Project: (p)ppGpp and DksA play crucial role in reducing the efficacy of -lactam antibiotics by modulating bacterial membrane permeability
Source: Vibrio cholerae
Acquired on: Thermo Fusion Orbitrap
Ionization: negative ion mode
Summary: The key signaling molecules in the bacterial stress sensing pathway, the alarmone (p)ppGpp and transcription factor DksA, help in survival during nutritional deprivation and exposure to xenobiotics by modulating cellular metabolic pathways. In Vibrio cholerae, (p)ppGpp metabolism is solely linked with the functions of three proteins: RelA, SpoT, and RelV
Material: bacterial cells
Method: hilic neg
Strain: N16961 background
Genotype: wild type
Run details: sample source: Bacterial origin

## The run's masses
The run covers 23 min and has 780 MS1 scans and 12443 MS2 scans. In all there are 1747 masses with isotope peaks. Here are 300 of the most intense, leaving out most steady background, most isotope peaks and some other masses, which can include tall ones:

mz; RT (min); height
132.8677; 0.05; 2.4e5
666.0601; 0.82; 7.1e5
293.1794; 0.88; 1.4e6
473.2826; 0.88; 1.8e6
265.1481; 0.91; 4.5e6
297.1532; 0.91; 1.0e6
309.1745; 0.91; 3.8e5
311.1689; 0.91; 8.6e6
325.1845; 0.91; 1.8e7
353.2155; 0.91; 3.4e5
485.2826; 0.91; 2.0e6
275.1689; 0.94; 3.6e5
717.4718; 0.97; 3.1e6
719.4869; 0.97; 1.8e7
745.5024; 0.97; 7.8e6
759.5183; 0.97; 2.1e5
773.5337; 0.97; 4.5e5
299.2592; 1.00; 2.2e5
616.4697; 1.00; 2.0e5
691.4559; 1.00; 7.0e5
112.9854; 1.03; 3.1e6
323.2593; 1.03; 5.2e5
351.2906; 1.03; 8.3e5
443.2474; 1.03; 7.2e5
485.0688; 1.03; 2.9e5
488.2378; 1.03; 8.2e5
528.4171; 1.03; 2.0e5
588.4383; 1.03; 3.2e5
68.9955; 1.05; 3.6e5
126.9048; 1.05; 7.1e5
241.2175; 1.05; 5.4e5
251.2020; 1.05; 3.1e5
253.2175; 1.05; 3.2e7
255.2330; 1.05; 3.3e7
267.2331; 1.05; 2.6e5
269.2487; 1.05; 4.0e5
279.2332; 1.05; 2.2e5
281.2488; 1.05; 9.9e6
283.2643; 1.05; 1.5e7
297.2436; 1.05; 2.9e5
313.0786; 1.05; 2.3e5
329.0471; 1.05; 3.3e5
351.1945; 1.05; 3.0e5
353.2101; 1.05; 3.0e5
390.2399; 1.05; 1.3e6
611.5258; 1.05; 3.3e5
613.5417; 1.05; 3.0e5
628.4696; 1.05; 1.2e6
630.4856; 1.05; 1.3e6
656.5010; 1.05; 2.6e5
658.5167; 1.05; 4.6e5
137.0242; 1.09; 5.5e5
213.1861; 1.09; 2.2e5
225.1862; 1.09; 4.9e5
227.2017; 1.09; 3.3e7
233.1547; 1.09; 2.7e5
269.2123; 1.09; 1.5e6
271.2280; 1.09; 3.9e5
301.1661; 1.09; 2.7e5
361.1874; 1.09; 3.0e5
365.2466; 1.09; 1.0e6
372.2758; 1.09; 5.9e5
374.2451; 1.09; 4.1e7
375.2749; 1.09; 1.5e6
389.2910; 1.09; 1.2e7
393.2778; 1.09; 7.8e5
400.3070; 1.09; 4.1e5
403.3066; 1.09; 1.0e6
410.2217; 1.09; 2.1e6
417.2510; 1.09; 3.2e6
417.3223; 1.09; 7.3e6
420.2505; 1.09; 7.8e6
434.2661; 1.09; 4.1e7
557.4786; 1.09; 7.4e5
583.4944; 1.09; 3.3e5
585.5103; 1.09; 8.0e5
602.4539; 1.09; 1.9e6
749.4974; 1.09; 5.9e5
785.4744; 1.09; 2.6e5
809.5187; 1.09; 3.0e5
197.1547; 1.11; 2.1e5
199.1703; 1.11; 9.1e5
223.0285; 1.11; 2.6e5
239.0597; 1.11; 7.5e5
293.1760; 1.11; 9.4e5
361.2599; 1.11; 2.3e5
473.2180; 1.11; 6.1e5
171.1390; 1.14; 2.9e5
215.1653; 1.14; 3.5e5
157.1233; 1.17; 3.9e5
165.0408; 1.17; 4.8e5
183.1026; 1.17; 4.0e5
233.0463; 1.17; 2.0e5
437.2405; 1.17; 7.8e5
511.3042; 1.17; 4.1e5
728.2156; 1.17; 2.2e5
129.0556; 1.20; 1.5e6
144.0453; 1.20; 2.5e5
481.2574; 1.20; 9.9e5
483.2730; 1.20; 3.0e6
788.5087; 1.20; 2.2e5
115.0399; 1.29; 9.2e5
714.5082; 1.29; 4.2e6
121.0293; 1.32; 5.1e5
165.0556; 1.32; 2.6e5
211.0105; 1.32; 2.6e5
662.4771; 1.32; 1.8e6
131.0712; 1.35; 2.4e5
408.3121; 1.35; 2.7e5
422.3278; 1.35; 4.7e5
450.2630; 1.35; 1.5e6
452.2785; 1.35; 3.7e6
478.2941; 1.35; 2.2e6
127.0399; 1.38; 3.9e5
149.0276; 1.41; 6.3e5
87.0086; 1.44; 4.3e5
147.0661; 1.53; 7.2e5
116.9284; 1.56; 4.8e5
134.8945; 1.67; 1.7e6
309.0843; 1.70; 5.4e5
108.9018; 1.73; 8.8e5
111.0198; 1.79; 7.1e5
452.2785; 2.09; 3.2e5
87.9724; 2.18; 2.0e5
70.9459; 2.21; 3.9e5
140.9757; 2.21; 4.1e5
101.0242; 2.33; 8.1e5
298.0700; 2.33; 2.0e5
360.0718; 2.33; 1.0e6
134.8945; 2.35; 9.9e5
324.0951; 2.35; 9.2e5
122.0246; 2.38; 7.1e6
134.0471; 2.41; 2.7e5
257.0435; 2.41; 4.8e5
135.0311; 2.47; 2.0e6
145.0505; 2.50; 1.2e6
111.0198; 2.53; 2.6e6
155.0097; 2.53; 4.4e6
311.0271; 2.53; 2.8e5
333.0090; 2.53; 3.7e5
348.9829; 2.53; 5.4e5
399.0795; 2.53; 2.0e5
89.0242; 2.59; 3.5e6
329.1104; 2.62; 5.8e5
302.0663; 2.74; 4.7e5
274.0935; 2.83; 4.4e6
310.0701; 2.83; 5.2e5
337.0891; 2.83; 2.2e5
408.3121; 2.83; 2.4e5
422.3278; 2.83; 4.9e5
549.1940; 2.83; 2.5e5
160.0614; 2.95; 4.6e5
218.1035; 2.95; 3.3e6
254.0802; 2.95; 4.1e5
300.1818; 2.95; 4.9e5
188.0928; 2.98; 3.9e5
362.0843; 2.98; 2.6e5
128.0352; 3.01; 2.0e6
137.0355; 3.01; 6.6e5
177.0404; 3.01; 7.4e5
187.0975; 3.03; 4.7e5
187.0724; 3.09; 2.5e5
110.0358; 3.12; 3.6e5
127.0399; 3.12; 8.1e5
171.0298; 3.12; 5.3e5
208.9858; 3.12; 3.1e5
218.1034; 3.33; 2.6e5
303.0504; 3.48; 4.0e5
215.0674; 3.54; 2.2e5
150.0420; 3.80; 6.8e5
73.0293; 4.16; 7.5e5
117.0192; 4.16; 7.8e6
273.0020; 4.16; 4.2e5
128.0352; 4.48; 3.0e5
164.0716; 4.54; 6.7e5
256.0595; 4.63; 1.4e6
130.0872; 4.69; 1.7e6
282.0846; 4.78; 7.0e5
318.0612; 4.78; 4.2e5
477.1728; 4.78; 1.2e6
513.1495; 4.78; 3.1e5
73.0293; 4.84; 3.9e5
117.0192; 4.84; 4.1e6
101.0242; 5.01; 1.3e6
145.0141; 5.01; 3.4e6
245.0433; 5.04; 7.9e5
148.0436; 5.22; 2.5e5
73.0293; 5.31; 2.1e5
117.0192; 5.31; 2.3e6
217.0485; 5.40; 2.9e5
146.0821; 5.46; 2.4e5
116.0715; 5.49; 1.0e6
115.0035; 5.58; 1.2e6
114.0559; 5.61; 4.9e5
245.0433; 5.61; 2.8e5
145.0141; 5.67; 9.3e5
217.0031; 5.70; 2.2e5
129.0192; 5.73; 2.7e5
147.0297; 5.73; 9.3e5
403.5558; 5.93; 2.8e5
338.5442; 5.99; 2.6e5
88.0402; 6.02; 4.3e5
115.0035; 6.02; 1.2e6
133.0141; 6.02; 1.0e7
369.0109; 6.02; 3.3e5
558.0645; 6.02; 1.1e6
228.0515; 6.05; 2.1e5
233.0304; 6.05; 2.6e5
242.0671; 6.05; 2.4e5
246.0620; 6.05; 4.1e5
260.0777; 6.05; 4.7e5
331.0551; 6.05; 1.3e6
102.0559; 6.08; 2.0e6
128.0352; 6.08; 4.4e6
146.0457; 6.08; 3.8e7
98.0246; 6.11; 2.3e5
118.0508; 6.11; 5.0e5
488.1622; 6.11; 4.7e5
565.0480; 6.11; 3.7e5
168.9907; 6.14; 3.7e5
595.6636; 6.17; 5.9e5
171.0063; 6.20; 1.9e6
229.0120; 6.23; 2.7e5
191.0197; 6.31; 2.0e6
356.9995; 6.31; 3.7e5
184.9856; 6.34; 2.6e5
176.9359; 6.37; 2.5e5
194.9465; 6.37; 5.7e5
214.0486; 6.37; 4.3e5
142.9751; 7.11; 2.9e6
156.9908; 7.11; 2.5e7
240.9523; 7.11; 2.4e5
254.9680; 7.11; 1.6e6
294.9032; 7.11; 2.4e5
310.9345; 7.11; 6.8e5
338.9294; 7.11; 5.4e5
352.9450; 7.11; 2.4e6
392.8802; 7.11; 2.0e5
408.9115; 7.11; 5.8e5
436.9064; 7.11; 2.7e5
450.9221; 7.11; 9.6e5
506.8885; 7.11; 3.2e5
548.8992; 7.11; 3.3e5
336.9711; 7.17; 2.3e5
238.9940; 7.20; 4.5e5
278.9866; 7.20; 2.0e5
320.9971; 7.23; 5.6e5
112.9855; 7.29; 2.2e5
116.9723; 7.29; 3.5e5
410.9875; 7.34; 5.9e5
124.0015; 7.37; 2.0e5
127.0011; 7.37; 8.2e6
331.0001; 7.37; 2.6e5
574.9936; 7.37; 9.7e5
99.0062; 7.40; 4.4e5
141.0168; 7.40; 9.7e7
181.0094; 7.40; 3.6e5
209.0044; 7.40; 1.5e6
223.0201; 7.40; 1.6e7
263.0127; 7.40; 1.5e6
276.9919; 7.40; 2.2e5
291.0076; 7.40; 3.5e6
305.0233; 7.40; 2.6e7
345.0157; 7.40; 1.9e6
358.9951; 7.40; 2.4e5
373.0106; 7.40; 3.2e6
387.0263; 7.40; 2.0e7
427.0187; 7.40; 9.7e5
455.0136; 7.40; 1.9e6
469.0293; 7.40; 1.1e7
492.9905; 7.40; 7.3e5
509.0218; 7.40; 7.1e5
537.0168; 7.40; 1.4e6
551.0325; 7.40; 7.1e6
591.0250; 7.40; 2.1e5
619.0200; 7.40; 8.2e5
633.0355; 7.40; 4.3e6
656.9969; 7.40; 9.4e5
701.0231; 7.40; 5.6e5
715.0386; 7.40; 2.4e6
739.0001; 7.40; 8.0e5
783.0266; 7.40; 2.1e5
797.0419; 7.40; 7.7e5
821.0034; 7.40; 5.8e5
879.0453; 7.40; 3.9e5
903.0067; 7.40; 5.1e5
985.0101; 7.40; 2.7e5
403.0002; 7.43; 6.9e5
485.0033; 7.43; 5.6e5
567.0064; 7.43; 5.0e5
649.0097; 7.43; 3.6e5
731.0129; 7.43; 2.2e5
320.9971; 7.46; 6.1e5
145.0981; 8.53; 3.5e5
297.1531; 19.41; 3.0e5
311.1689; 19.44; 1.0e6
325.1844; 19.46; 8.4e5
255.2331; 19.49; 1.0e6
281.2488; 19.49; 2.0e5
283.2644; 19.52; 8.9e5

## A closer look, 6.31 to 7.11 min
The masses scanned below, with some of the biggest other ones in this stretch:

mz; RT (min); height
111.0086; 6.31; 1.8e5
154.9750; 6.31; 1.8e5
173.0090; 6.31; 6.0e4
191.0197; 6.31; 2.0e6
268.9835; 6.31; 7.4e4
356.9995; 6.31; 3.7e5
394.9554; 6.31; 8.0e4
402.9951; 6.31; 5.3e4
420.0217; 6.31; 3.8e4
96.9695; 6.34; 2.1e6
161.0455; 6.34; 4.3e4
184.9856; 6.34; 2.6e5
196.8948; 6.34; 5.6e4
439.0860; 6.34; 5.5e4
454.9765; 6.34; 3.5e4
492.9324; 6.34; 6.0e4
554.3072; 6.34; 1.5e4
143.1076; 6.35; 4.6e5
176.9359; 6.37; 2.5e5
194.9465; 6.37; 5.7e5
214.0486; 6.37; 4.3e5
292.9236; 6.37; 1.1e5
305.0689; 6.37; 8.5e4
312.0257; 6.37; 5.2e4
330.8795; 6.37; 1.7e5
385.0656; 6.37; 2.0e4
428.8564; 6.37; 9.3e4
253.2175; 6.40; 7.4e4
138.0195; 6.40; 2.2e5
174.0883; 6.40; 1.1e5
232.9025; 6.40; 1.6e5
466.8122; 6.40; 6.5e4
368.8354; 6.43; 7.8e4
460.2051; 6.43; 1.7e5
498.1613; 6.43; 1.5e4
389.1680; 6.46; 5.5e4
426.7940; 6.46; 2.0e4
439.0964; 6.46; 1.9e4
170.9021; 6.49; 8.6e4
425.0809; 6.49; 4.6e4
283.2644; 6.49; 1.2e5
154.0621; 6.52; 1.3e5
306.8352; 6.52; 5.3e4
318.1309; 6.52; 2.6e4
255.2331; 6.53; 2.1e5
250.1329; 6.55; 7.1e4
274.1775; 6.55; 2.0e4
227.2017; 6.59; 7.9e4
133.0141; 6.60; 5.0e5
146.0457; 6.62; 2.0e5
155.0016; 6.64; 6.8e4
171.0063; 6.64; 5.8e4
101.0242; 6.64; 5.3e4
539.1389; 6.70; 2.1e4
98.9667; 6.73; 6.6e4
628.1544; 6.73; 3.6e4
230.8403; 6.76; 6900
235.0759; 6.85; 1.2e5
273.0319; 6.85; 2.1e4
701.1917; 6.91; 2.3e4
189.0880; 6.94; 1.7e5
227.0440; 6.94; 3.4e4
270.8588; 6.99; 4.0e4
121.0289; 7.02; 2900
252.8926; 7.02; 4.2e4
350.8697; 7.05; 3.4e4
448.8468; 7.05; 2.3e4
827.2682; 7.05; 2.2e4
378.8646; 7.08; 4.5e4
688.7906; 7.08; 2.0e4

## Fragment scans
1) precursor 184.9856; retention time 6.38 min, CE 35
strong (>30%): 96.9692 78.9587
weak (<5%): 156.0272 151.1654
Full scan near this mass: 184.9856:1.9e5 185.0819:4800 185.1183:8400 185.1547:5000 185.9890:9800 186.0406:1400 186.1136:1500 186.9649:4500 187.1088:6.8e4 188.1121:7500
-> The ion is C3H6O7P-.
Annotated peaks:
  78.9587 = O3P-
  96.9692 = H2O4P- loss of C3H4O3

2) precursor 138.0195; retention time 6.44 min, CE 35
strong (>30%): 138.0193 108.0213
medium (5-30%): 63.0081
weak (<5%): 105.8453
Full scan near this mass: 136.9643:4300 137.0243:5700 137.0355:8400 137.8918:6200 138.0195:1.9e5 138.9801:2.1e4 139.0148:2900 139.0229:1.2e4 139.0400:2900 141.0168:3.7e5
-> C6H4NO3-; most likely C6H5NO3 as [M-H]-. No structure assigned.

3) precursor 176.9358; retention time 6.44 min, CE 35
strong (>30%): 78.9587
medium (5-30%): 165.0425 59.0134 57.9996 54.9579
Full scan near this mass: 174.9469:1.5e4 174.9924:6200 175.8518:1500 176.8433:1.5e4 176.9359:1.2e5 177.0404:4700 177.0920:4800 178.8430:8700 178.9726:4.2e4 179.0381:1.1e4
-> Losses from the precursor: H3PO4 to 78.9587.

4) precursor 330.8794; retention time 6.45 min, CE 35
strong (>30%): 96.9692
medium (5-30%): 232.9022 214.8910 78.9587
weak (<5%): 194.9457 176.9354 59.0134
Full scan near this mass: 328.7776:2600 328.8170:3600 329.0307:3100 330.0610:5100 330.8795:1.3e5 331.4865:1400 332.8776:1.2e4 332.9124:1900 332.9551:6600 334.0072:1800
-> Reads as inorganic or metal-containing ion.

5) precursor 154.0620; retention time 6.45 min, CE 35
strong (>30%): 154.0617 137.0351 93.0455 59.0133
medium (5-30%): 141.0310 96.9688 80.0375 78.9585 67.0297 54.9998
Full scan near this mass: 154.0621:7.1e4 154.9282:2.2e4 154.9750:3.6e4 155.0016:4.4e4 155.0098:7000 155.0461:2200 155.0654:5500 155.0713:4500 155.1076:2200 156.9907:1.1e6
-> [M-H]- of C6H9N3O2; best candidate, uncertain: histidine, NC(Cc1c[nH]cn1)C(=O)O.
Chance of each structure for C6H9N3O2 [M-H]-:
  0.69 histidine, NC(Cc1c[nH]cn1)C(=O)O
  0.09 NC(Cc1cn2n1C2)C(=O)O
  0.03 2-amino-3-(4H-pyrazol-3-yl)propanoic acid, NC(CC1=NN=CC1)C(=O)O
  0.19 something else
Annotated peaks:
  59.0133 = C2H3O2- loss of C4H5N3
  67.0297 = C3H3N2- loss of C3H5NO2
  80.0375 = C4H4N2-•
  93.0455 = C5H5N2- loss of CH3NO2
  137.0351 = C6H5N2O2- loss of NH3
  154.0617 = precursor

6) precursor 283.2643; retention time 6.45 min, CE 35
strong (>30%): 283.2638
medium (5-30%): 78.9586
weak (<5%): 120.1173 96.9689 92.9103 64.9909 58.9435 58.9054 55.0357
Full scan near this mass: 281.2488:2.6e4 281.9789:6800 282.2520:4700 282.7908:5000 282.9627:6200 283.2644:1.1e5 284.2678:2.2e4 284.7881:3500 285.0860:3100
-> Ion formula probably C18H35O2-.

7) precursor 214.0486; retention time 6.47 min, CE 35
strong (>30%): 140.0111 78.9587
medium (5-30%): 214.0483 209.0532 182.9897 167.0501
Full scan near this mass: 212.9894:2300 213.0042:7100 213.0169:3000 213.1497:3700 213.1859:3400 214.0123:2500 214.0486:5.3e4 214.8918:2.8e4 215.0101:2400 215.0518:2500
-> The ion is C5H13NO6P-.
Annotated peaks:
  78.9587 = O3P-
  140.0111 = C2H7NO4P- loss of C3H6O2
  214.0483 = precursor

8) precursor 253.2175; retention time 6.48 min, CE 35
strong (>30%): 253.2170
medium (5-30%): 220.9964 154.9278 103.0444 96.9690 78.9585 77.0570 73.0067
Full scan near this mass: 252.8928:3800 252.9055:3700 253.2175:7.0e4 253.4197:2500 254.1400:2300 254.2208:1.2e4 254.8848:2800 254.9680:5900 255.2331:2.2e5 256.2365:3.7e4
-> Ion formula probably C16H29O2-.

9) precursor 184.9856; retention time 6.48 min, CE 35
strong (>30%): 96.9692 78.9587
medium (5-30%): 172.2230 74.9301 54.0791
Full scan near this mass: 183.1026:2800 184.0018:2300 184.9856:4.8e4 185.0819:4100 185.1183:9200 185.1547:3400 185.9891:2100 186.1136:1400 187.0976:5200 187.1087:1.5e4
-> The ion is C3H6O7P-.
Annotated peaks:
  78.9587 = O3P-
  96.9692 = H2O4P- loss of C3H4O3

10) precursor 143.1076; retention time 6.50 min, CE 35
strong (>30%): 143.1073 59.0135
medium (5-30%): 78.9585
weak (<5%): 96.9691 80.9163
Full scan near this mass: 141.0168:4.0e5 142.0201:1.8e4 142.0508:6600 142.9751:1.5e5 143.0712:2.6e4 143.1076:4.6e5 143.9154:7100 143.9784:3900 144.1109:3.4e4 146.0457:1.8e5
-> C8H15O2-; most likely C8H16O2 as [M-H]-. No structure assigned.
Chance of each structure for C8H16O2 [M-H]-:
  0.09 octanoate, CCCCCCCC(=O)O
  0.06 Hexyl acetate, CCCCCCOC(C)=O
  0.03 3,3-dimethylhexanoic acid, CCCC(C)(C)CC(=O)O
  0.03 oct-4-ene-1,2-diol, CCCC=CCC(O)CO
  0.03 3,5-dimethylhexanoic acid, CC(C)CC(C)CC(=O)O
  0.76 something else
Annotated peaks:
  59.0135 = C2H3O2- loss of C6H12
  143.1073 = precursor

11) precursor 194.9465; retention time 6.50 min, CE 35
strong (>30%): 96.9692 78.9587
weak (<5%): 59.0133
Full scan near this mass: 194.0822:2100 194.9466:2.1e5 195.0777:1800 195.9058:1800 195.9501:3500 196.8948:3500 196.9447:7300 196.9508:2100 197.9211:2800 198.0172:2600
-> Likely salt cluster ion: C2H5O6PK-.

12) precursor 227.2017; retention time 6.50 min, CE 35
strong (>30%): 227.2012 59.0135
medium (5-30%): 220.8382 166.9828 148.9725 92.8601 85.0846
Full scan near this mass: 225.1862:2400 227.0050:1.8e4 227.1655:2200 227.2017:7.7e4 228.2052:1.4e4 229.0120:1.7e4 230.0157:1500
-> C14H27O2-; most likely C14H28O2 as [M-H]-. No structure assigned.
Chance of each structure for C14H28O2 [M-H]-:
  0.11 Dodecyl acetate, CCCCCCCCCCCCOC(C)=O
  0.10 Myristic acid, CCCCCCCCCCCCCC(=O)O
  0.79 something else
Annotated peaks:
  59.0135 = C2H3O2-
  227.2012 = precursor

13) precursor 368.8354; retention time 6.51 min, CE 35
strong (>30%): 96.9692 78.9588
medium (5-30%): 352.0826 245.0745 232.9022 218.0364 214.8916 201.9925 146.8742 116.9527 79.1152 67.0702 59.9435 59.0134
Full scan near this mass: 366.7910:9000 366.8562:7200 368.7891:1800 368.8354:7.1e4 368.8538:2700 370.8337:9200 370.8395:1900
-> Reads as inorganic or metal-containing ion.

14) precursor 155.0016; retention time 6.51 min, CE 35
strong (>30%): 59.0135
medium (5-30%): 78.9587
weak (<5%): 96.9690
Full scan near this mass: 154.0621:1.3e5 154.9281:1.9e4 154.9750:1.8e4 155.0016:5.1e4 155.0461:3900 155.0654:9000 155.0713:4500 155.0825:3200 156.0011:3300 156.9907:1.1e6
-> Reads as inorganic or metal-containing ion. This scan alone may not settle the call. The spectrum may be mixed.

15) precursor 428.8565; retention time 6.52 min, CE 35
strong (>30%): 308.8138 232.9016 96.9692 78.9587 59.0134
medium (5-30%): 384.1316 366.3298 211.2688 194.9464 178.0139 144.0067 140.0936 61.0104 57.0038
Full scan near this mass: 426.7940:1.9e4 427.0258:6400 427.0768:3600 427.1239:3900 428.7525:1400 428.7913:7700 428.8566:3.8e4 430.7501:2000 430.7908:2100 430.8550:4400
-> Reads as inorganic or metal-containing ion.

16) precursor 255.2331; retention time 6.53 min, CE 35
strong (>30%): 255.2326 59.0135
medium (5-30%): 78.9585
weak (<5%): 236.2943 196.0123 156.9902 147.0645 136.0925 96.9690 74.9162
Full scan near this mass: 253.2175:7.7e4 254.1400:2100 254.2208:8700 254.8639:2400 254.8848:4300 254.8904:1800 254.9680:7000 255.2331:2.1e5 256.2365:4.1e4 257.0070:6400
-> C16H31O2-; most likely C16H32O2 as [M-H]-. No structure assigned.
Chance of each structure for C16H32O2 [M-H]-:
  0.45 Palmitic acid, CCCCCCCCCCCCCCCC(=O)O
  0.05 Tetradecyl acetate, CCCCCCCCCCCCCCOC(C)=O
  0.04 3,13-dimethyltetradecanoic acid, CC(C)CCCCCCCCCC(C)CC(=O)O
  0.46 something else
Annotated peaks:
  59.0135 = C2H3O2-
  255.2326 = precursor

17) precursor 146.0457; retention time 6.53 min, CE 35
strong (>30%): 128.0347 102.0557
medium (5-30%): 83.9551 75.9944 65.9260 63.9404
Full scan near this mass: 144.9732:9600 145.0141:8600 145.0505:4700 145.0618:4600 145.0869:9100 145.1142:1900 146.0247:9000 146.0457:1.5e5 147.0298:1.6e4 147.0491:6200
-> [M-H]- of C5H9NO4; best candidate, uncertain: glutamic acid, NC(CCC(=O)O)C(=O)O.
Chance of each structure for C5H9NO4 [M-H]-:
  0.62 glutamic acid, NC(CCC(=O)O)C(=O)O
  0.04 threo-beta-Methylaspartic acid, CC(C(=O)O)C(N)C(=O)O
  0.03 3-Aminopentanedioic acid, NC(CC(=O)O)CC(=O)O
  0.31 something else
Annotated peaks:
  102.0557 = C4H8NO2- loss of CO2
  128.0347 = C5H6NO3- loss of H2O

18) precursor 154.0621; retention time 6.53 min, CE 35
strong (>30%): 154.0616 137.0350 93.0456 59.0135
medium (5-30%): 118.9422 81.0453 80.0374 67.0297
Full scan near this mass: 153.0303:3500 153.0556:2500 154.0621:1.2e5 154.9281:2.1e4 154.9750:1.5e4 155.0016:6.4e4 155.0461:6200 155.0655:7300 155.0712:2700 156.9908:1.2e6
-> [M-H]- of C6H9N3O2; best candidate, uncertain: histidine, NC(Cc1c[nH]cn1)C(=O)O.
Chance of each structure for C6H9N3O2 [M-H]-:
  0.70 histidine, NC(Cc1c[nH]cn1)C(=O)O
  0.09 NC(Cc1cn2n1C2)C(=O)O
  0.03 2-amino-3-(4H-pyrazol-3-yl)propanoic acid, NC(CC1=NN=CC1)C(=O)O
  0.18 something else
Annotated peaks:
  59.0135 = C2H3O2- loss of C4H5N3
  67.0297 = C3H3N2- loss of C3H5NO2
  80.0374 = C4H4N2-•
  81.0453 = C4H5N2- loss of C2H3NO2
  93.0456 = C5H5N2- loss of CH3NO2
  137.0350 = C6H5N2O2- loss of NH3
  154.0616 = precursor

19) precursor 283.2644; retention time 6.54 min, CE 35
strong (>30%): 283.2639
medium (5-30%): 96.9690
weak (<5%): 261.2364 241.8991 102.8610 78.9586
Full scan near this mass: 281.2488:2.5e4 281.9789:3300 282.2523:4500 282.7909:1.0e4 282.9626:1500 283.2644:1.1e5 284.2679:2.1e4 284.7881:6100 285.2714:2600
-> Ion formula probably C18H35O2-.

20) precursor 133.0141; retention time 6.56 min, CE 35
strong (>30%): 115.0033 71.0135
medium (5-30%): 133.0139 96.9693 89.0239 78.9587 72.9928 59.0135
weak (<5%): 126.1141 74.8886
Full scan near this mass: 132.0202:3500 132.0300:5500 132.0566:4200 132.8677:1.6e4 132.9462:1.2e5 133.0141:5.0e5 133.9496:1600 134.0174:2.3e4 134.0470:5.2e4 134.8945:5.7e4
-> C4H6O5, seen as [M-H]-. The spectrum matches Malic acid, C(C(=O)O)C(O)C(=O)O (MSI level 2).
Annotated peaks:
  59.0135 = C2H3O2- acetate or sugar cross-ring ion
  71.0135 = C3H3O2- loss of CH2O3
  72.9928 = C2HO3- loss of C2H4O2
  89.0239 = C3H5O3- loss of CO2
  115.0033 = C4H3O4- loss of H2O
  133.0139 = precursor

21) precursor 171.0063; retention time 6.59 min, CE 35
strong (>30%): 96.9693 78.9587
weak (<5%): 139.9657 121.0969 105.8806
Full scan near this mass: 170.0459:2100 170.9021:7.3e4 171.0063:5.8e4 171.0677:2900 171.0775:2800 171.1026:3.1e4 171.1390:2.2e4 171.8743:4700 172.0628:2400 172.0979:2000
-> The ion is C3H8O6P-.
Annotated peaks:
  78.9587 = O3P- loss of C3H8O3
  96.9693 = H2O4P- loss of C3H6O2

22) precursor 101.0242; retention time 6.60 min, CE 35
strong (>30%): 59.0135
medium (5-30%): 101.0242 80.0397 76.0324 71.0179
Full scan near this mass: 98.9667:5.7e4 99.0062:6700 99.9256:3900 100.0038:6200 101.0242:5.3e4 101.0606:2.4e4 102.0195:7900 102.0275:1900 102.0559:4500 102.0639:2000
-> The ion is C4H5O3-.
Annotated peaks:
  59.0135 = C2H3O2- loss of C2H2O
  101.0242 = precursor

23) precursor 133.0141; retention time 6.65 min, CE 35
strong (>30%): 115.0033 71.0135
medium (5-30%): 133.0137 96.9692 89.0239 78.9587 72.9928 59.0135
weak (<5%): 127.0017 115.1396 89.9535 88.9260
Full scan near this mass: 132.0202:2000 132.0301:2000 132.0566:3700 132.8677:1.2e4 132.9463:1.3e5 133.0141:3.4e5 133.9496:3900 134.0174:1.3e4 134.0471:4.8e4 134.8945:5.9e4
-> Putatively Malic acid (C4H6O5, [M-H]-): O=C(O)CC(O)C(=O)O.
Annotated peaks:
  59.0135 = C2H3O2- acetate or sugar cross-ring ion
  71.0135 = C3H3O2- loss of CH2O3
  72.9928 = C2HO3- loss of C2H4O2
  89.0239 = C3H5O3- loss of CO2
  115.0033 = C4H3O4- loss of H2O
  133.0137 = precursor

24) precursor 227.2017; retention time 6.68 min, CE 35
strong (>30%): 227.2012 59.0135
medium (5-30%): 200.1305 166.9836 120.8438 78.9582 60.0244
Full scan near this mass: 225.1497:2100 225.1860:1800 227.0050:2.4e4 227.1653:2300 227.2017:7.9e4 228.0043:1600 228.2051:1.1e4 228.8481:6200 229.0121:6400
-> C14H27O2-; most likely C14H28O2 as [M-H]-. No structure assigned.
Chance of each structure for C14H28O2 [M-H]-:
  0.46 Myristic acid, CCCCCCCCCCCCCC(=O)O
  0.54 something else
Annotated peaks:
  59.0135 = C2H3O2-
  227.2012 = precursor

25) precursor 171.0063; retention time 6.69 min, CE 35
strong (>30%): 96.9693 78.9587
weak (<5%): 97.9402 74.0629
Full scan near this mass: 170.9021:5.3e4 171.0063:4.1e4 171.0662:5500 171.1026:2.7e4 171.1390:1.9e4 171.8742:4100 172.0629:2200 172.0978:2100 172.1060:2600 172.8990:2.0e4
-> The ion is C3H8O6P-.
Annotated peaks:
  78.9587 = O3P- loss of C3H8O3
  96.9693 = H2O4P- loss of C3H6O2

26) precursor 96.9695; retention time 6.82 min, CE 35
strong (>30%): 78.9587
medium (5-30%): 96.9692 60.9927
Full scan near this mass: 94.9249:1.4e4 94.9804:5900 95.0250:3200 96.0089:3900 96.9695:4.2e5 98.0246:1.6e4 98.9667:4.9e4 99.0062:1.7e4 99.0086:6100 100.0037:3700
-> The ion is H2O4P-. May be an in-source fragment.
Annotated peaks:
  78.9587 = O3P- loss of H2O
  96.9692 = precursor

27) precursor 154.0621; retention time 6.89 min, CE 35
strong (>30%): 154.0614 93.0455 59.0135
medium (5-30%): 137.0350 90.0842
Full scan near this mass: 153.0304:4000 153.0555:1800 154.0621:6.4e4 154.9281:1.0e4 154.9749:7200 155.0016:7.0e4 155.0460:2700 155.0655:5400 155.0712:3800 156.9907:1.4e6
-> C6H9N3O2, seen as [M-H]-; assigned to histidine, NC(Cc1c[nH]cn1)C(=O)O. Class: Carboxylic acids and derivatives.
Chance of each structure for C6H9N3O2 [M-H]-:
  0.93 histidine, NC(Cc1c[nH]cn1)C(=O)O
  0.07 something else
Annotated peaks:
  59.0135 = C2H3O2- acetate or sugar cross-ring ion
  93.0455 = C5H5N2- loss of CH3NO2
  137.0350 = C6H5N2O2- loss of NH3
  154.0614 = precursor

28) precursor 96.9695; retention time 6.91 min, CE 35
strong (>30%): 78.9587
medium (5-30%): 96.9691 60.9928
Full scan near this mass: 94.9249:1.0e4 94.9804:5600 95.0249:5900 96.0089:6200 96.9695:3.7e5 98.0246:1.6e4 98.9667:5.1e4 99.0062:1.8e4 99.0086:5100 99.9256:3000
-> The ion is H2O4P-. May be an in-source fragment.
Annotated peaks:
  78.9587 = O3P- loss of H2O
  96.9691 = precursor

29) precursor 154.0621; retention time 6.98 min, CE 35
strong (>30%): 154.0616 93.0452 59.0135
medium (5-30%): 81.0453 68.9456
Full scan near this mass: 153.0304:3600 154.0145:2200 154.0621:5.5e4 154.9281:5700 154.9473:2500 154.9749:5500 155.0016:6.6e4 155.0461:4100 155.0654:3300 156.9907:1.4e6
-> C6H8N3O2-; most likely C6H9N3O2 as [M-H]-. No structure assigned.
Chance of each structure for C6H9N3O2 [M-H]-:
  0.32 histidine, NC(Cc1c[nH]cn1)C(=O)O
  0.04 (5-hydroxypent-3-yn-2-ylideneamino)urea, CC(C#CCO)=NNC(N)=O
  0.64 something else
Annotated peaks:
  59.0135 = C2H3O2- loss of C4H5N3
  81.0453 = C4H5N2- loss of C2H3NO2
  93.0452 = C5H5N2- loss of CH3NO2
  154.0616 = precursor

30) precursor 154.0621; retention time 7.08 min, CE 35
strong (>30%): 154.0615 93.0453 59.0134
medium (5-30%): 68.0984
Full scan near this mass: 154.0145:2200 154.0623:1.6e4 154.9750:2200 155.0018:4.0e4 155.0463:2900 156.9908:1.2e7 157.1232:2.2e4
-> C6H8N3O2-; most likely C6H9N3O2 as [M-H]-. No structure assigned.
Chance of each structure for C6H9N3O2 [M-H]-:
  0.26 histidine, NC(Cc1c[nH]cn1)C(=O)O
  0.74 something else
Annotated peaks:
  59.0134 = C2H3O2- loss of C4H5N3
  93.0453 = C5H5N2- loss of CH3NO2
  154.0615 = precursor

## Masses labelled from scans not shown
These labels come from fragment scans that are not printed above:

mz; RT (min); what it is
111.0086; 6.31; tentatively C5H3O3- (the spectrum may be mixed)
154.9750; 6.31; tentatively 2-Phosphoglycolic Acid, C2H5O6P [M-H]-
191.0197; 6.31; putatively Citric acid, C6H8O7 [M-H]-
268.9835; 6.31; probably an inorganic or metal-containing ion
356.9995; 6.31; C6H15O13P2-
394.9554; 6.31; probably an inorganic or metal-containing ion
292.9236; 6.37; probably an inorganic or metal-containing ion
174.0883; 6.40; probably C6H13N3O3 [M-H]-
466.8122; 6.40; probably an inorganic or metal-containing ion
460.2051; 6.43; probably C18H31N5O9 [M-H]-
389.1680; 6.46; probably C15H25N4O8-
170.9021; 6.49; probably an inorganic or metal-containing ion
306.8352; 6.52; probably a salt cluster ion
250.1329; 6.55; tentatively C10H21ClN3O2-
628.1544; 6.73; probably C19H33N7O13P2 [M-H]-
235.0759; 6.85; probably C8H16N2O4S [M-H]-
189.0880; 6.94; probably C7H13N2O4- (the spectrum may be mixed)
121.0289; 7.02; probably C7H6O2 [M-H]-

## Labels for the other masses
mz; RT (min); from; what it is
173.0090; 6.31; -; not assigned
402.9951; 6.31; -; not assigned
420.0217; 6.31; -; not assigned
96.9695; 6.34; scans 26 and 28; probably H2O4P-
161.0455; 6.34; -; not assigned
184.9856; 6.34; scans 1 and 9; C3H6O7P-
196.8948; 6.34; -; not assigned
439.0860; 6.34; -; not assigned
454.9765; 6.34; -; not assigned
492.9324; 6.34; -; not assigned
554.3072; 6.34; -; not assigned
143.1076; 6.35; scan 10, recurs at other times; probably C8H16O2 [M-H]- (perhaps background, or a peak's tail)
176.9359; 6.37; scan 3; not assigned
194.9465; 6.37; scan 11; probably a salt cluster ion
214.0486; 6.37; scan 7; C5H13NO6P-
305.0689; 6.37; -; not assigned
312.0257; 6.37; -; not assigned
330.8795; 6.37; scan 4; probably an inorganic or metal-containing ion
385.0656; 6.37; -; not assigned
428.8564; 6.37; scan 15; probably an inorganic or metal-containing ion
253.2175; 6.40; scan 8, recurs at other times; tentatively C16H29O2- (perhaps background, or a peak's tail)
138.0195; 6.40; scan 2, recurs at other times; probably C6H5NO3 [M-H]- (perhaps background, or a peak's tail)
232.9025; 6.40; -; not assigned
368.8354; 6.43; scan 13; probably an inorganic or metal-containing ion
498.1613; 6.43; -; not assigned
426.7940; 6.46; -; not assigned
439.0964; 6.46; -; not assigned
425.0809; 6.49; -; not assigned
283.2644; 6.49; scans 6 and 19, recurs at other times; tentatively C18H35O2- (perhaps background, or a peak's tail)
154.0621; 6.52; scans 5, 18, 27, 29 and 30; histidine, C6H9N3O2 [M-H]-
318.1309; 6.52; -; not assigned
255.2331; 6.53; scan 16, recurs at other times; probably C16H32O2 [M-H]- (perhaps background, or a peak's tail)
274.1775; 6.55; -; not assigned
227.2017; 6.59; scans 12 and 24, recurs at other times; probably C14H28O2 [M-H]- (perhaps background, or a peak's tail)
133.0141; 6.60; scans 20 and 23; putatively Malic acid, C4H6O5 [M-H]-
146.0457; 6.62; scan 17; tentatively glutamic acid, C5H9NO4 [M-H]-
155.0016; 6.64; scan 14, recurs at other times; probably an inorganic or metal-containing ion (perhaps background, or a peak's tail)
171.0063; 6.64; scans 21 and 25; C3H8O6P-
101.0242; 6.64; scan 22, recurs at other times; C4H5O3- (perhaps background, or a peak's tail)
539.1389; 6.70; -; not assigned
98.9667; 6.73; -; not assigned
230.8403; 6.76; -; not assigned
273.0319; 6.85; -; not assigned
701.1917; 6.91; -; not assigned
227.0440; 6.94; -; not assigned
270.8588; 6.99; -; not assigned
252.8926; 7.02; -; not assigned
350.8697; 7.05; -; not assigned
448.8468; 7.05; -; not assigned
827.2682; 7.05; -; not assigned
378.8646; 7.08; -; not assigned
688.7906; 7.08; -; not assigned